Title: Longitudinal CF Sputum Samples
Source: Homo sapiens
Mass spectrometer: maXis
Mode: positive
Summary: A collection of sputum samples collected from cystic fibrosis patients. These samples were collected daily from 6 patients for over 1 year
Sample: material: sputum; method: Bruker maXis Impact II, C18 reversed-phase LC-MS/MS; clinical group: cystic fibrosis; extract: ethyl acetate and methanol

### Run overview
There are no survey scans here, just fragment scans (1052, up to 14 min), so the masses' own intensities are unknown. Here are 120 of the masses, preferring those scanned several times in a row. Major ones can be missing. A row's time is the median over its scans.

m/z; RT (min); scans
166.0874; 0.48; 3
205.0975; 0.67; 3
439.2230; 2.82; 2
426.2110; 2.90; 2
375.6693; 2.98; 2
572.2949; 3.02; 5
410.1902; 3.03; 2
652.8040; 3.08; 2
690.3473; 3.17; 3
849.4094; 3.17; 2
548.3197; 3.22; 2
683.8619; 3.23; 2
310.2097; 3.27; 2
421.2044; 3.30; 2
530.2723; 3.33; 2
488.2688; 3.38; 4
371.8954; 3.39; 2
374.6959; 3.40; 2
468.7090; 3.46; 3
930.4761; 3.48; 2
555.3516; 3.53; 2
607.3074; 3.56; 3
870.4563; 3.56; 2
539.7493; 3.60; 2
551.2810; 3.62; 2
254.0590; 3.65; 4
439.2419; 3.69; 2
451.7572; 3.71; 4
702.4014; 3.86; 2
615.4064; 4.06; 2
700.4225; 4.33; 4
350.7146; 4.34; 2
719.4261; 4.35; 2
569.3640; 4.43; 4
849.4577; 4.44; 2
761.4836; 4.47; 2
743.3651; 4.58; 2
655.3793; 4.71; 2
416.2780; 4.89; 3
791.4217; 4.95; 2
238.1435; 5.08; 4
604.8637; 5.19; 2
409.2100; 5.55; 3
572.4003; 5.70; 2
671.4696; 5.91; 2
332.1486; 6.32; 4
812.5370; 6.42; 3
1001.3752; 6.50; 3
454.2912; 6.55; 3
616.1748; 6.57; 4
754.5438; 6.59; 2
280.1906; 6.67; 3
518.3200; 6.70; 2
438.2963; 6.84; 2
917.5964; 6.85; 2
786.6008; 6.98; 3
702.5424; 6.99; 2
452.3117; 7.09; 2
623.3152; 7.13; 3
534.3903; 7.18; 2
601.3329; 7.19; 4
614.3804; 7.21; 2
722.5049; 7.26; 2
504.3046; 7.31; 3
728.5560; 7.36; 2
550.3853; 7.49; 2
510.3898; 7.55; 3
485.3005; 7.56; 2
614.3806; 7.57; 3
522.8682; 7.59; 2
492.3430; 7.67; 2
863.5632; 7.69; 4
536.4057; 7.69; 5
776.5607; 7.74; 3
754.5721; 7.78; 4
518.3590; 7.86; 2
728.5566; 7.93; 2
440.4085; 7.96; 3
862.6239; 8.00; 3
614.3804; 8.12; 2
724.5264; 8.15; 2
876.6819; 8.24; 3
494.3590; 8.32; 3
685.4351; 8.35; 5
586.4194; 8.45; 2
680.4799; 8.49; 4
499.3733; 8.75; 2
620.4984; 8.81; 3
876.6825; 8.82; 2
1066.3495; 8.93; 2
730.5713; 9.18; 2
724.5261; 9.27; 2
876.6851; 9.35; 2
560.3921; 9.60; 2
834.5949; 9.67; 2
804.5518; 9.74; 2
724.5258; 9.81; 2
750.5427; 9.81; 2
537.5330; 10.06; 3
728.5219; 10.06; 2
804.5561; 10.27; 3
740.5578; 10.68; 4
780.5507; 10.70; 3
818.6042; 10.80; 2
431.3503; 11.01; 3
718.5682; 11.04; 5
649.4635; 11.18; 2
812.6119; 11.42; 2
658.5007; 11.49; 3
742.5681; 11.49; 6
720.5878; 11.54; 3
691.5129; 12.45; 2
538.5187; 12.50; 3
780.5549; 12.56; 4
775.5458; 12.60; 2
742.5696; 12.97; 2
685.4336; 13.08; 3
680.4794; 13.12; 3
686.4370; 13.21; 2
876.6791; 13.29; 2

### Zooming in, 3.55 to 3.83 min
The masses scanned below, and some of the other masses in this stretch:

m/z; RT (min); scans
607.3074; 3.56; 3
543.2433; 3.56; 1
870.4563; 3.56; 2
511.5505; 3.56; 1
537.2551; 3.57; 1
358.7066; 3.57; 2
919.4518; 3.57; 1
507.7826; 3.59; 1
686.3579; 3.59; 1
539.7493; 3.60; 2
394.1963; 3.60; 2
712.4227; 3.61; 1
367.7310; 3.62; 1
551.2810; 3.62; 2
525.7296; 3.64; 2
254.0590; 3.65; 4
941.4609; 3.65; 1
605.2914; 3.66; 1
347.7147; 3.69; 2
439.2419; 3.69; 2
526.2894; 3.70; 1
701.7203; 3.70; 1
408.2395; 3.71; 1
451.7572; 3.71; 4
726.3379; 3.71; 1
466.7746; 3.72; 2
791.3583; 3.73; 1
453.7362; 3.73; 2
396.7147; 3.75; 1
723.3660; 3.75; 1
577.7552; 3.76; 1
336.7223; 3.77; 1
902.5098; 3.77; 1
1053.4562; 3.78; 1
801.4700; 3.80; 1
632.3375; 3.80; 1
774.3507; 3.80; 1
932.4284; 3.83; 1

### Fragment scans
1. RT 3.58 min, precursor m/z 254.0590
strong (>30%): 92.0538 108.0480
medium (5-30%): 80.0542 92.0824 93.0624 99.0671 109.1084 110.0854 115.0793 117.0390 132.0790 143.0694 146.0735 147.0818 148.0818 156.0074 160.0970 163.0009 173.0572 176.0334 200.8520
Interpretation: Likely formula C10H11N3O3S ([M+H]+, ion C10H12N3O3S+).

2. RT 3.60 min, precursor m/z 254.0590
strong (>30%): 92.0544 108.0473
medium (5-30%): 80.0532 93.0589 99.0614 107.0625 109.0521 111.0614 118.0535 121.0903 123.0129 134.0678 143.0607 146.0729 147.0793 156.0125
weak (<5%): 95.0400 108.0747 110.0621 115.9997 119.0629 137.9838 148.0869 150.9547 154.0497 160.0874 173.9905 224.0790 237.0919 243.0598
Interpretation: Likely formula C10H11N3O3S ([M+H]+, ion C10H12N3O3S+).

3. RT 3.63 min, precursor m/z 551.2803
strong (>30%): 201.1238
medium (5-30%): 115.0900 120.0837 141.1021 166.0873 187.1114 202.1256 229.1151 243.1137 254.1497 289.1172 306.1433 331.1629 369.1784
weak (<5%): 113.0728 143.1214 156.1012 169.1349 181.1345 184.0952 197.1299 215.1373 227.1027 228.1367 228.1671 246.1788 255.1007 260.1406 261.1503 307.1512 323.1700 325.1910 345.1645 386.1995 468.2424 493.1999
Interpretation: Likely formula C25H38N6O8 ([M+H]+, ion C25H39N6O8+).
Assigned peaks:
  369.1784 = C16H25N4O6+
  331.1629 = C13H23N4O6+
  243.1137 = C14H15N2O2+
  229.1151 = C5H17N4O6+
  201.1238 = C9H17N2O3+
  166.0873 = C9H12NO2+
  141.1021 = C7H13N2O+

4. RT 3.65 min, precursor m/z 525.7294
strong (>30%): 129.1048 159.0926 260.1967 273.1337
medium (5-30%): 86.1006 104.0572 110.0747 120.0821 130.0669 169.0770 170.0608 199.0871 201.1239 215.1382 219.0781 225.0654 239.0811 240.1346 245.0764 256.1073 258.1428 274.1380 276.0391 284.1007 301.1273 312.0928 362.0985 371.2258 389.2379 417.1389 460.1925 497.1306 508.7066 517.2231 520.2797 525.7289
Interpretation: By mass alone: 159.0926 C10H11N2+, 120.0821 C8H10N+.

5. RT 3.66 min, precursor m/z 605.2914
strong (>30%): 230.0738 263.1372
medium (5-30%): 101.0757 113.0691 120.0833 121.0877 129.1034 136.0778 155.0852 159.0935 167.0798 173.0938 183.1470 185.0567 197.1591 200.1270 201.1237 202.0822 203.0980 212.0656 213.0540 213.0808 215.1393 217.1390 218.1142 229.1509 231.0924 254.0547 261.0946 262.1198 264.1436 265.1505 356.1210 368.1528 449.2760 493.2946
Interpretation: By mass alone: 129.1034 C6H13N2O+.

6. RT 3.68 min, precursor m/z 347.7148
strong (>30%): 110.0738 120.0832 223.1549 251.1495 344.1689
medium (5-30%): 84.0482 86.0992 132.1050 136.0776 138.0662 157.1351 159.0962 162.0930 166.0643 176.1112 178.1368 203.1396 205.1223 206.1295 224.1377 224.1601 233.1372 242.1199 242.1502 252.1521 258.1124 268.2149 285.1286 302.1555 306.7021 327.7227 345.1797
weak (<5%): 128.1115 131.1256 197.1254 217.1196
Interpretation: By mass alone: 138.0662 C6H8N3O+.

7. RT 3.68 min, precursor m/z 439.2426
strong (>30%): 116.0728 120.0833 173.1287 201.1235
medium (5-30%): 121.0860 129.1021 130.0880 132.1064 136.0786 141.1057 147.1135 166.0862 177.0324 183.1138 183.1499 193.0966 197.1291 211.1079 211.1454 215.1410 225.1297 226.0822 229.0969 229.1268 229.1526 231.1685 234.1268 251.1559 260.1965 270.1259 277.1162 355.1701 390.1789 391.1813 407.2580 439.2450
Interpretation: Best ion formula, uncertain: C22H35N2O7+. This scan alone may not settle the call.
Assigned peaks:
  439.2450 = C22H35N2O7+ (precursor)
  234.1268 = C14H18O3+•
  229.0969 = C13H13N2O2+
  225.1297 = C16H17O+
  215.1410 = C10H19N2O3+
  211.1454 = C11H19N2O2+
  211.1079 = C10H15N2O3+
  201.1235 = C9H17N2O3+
  197.1291 = C10H17N2O2+
  183.1499 = C10H19N2O+
  183.1138 = C9H15N2O2+
  173.1287 = C8H17N2O2+
  166.0862 = C9H12NO2+
  147.1135 = C6H15N2O2+
  129.1021 = C6H13N2O+

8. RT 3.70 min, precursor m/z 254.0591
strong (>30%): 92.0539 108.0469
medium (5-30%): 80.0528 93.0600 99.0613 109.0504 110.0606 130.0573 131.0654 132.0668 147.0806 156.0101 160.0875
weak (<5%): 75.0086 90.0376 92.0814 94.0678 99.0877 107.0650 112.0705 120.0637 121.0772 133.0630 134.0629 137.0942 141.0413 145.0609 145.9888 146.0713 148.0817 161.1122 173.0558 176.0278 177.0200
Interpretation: Likely formula C10H11N3O3S ([M+H]+, ion C10H12N3O3S+).

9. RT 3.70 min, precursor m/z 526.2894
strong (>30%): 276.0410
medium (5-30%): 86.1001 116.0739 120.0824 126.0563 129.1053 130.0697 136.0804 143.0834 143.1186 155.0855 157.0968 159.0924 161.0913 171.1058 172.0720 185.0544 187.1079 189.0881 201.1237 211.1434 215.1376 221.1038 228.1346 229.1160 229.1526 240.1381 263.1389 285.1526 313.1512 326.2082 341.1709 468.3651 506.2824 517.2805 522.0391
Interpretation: Best ion formula, uncertain: C29H40N3O6+.
Assigned peaks:
  341.1709 = C16H25N2O6+
  326.2082 = C16H28N3O4+
  263.1389 = C14H19N2O3+
  240.1381 = C16H18NO+
  228.1346 = C10H18N3O3+
  221.1038 = C9H17O6+
  201.1237 = C9H17N2O3+
  189.0881 = C7H13N2O4+
  187.1079 = C8H15N2O3+
  172.0720 = C6H10N3O3+
  159.0924 = C10H11N2+
  155.0855 = C12H11+
  143.1186 = C7H15N2O+
  126.0563 = C6H8NO2+

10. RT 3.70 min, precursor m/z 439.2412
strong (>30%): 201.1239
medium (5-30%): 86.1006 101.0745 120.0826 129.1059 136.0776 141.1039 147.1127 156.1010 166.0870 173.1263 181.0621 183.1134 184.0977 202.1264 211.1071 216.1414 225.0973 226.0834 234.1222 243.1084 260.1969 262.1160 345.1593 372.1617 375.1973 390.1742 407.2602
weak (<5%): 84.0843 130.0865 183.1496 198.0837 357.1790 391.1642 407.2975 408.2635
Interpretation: Best ion formula, uncertain: C22H35N2O7+. This scan alone may not settle the call.
Assigned peaks:
  226.0834 = C11H14O5+•
  225.0973 = C8H17O7+
  201.1239 = C9H17N2O3+
  184.0977 = C9H14NO3+
  183.1496 = C10H19N2O+
  183.1134 = C9H15N2O2+
  181.0621 = C8H9N2O3+
  166.0870 = C9H12NO2+
  147.1127 = C6H15N2O2+
  130.0865 = C6H12NO2+

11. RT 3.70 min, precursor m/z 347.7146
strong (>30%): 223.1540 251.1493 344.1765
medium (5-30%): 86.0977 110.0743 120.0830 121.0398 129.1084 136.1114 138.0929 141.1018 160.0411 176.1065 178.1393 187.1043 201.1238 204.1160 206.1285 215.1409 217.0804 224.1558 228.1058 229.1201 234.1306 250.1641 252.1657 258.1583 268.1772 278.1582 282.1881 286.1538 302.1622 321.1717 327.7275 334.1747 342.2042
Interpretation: By mass alone: 138.0929 C8H12NO+, 86.0977 C5H12N+.

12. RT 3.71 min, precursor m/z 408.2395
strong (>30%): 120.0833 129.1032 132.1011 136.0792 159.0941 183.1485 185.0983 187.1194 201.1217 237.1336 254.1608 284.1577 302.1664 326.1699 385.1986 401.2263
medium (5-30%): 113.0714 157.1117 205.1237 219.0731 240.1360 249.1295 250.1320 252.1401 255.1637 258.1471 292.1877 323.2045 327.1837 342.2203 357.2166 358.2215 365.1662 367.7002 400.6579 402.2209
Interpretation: By mass alone: 129.1032 C6H13N2O+, 113.0714 C5H9N2O+.

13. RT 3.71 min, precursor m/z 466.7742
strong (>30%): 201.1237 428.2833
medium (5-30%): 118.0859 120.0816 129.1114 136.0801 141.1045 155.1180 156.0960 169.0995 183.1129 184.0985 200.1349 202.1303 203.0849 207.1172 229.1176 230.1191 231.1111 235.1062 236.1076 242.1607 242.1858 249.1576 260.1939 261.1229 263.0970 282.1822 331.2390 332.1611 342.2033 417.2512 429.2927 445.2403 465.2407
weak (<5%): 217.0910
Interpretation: By mass alone: 120.0816 C8H10N+, 118.0859 C5H12NO2+.

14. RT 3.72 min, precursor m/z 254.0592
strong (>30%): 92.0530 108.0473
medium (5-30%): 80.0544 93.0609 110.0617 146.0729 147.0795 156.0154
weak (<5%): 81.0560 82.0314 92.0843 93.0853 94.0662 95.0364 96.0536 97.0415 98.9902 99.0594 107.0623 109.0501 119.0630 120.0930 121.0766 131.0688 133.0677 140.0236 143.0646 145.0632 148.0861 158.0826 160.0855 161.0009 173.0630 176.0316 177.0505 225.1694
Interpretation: Likely formula C10H11N3O3S ([M+H]+, ion C10H12N3O3S+).

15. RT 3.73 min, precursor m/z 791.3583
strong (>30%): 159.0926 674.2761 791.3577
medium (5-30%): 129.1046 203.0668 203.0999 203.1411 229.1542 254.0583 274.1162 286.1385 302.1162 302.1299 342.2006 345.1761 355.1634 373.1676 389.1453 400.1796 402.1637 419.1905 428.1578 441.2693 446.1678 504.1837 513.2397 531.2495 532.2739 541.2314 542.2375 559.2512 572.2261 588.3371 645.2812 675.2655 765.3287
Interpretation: By mass alone: 159.0926 C10H11N2+.

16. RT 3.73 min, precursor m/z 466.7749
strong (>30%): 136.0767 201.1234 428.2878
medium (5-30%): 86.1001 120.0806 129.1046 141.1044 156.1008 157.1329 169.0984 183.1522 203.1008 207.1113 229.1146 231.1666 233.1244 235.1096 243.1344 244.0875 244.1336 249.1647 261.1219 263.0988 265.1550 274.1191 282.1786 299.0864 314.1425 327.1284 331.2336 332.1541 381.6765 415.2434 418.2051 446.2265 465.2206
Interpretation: By mass alone: 136.0767 C8H10NO+, 120.0806 C8H10N+.

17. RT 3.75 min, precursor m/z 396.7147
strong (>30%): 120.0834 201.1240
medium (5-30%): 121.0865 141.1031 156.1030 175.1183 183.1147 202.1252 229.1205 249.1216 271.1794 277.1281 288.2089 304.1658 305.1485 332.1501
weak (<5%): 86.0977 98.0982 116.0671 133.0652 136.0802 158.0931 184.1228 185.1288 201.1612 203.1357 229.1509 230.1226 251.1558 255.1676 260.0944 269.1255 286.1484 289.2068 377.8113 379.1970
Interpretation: By mass alone: 156.1030 C8H14NO2+, 141.1031 C7H13N2O+.

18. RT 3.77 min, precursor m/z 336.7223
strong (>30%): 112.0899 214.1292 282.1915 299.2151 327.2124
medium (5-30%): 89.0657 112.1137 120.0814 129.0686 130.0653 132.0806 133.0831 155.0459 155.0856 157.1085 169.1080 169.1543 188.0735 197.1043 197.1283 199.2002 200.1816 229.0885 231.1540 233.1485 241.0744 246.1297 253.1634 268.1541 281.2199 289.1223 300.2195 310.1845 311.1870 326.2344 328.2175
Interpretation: By mass alone: 132.0806 C9H10N+, 130.0653 C9H8N+, 120.0814 C8H10N+.

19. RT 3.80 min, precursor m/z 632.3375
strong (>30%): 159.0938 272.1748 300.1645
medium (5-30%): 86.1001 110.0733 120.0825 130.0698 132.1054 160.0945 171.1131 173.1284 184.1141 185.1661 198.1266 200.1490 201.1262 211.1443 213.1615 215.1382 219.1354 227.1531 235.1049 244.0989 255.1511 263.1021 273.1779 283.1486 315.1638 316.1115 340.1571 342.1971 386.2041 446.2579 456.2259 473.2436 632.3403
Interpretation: Best ion formula, uncertain: C30H46N7O8+.
Assigned peaks:
  632.3403 = C30H46N7O8+ (precursor)
  456.2259 = C23H30N5O5+
  386.2041 = C16H28N5O6+
  342.1971 = C23H24N3+
  316.1115 = C21H16O3+•
  315.1638 = C8H23N6O7+
  300.1645 = C7H22N7O6+
  283.1486 = C22H19+
  255.1511 = C16H19N2O+
  244.0989 = C14H14NO3+
  235.1049 = C7H15N4O5+
  213.1615 = C11H21N2O2+
  211.1443 = C11H19N2O2+
  201.1262 = C12H15N3+•
  185.1661 = C10H21N2O+
  173.1284 = C8H17N2O2+
  171.1131 = C8H15N2O2+

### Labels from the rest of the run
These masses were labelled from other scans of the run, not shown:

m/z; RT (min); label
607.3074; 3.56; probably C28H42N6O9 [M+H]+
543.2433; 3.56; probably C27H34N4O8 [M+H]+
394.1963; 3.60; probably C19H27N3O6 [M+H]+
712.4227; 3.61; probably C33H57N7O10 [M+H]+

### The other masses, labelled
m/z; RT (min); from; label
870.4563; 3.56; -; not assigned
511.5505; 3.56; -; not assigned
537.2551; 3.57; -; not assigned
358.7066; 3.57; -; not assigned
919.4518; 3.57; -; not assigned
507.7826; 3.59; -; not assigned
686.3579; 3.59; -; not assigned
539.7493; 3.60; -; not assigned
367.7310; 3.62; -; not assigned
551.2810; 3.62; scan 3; probably C25H38N6O8 [M+H]+
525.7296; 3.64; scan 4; not assigned
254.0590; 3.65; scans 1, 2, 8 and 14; probably C10H11N3O3S [M+H]+
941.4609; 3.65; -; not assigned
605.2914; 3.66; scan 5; not assigned
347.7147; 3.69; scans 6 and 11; not assigned
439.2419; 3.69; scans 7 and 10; tentatively C22H35N2O7+
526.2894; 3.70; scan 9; tentatively C29H40N3O6+
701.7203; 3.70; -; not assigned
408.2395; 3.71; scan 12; not assigned
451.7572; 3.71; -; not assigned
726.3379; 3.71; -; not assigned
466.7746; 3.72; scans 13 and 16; not assigned
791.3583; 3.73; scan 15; not assigned
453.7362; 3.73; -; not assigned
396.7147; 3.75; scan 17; not assigned
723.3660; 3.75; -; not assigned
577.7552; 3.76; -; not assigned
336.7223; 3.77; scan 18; not assigned
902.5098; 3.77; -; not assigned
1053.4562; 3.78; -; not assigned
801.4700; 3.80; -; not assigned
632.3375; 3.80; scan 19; tentatively C30H46N7O8+
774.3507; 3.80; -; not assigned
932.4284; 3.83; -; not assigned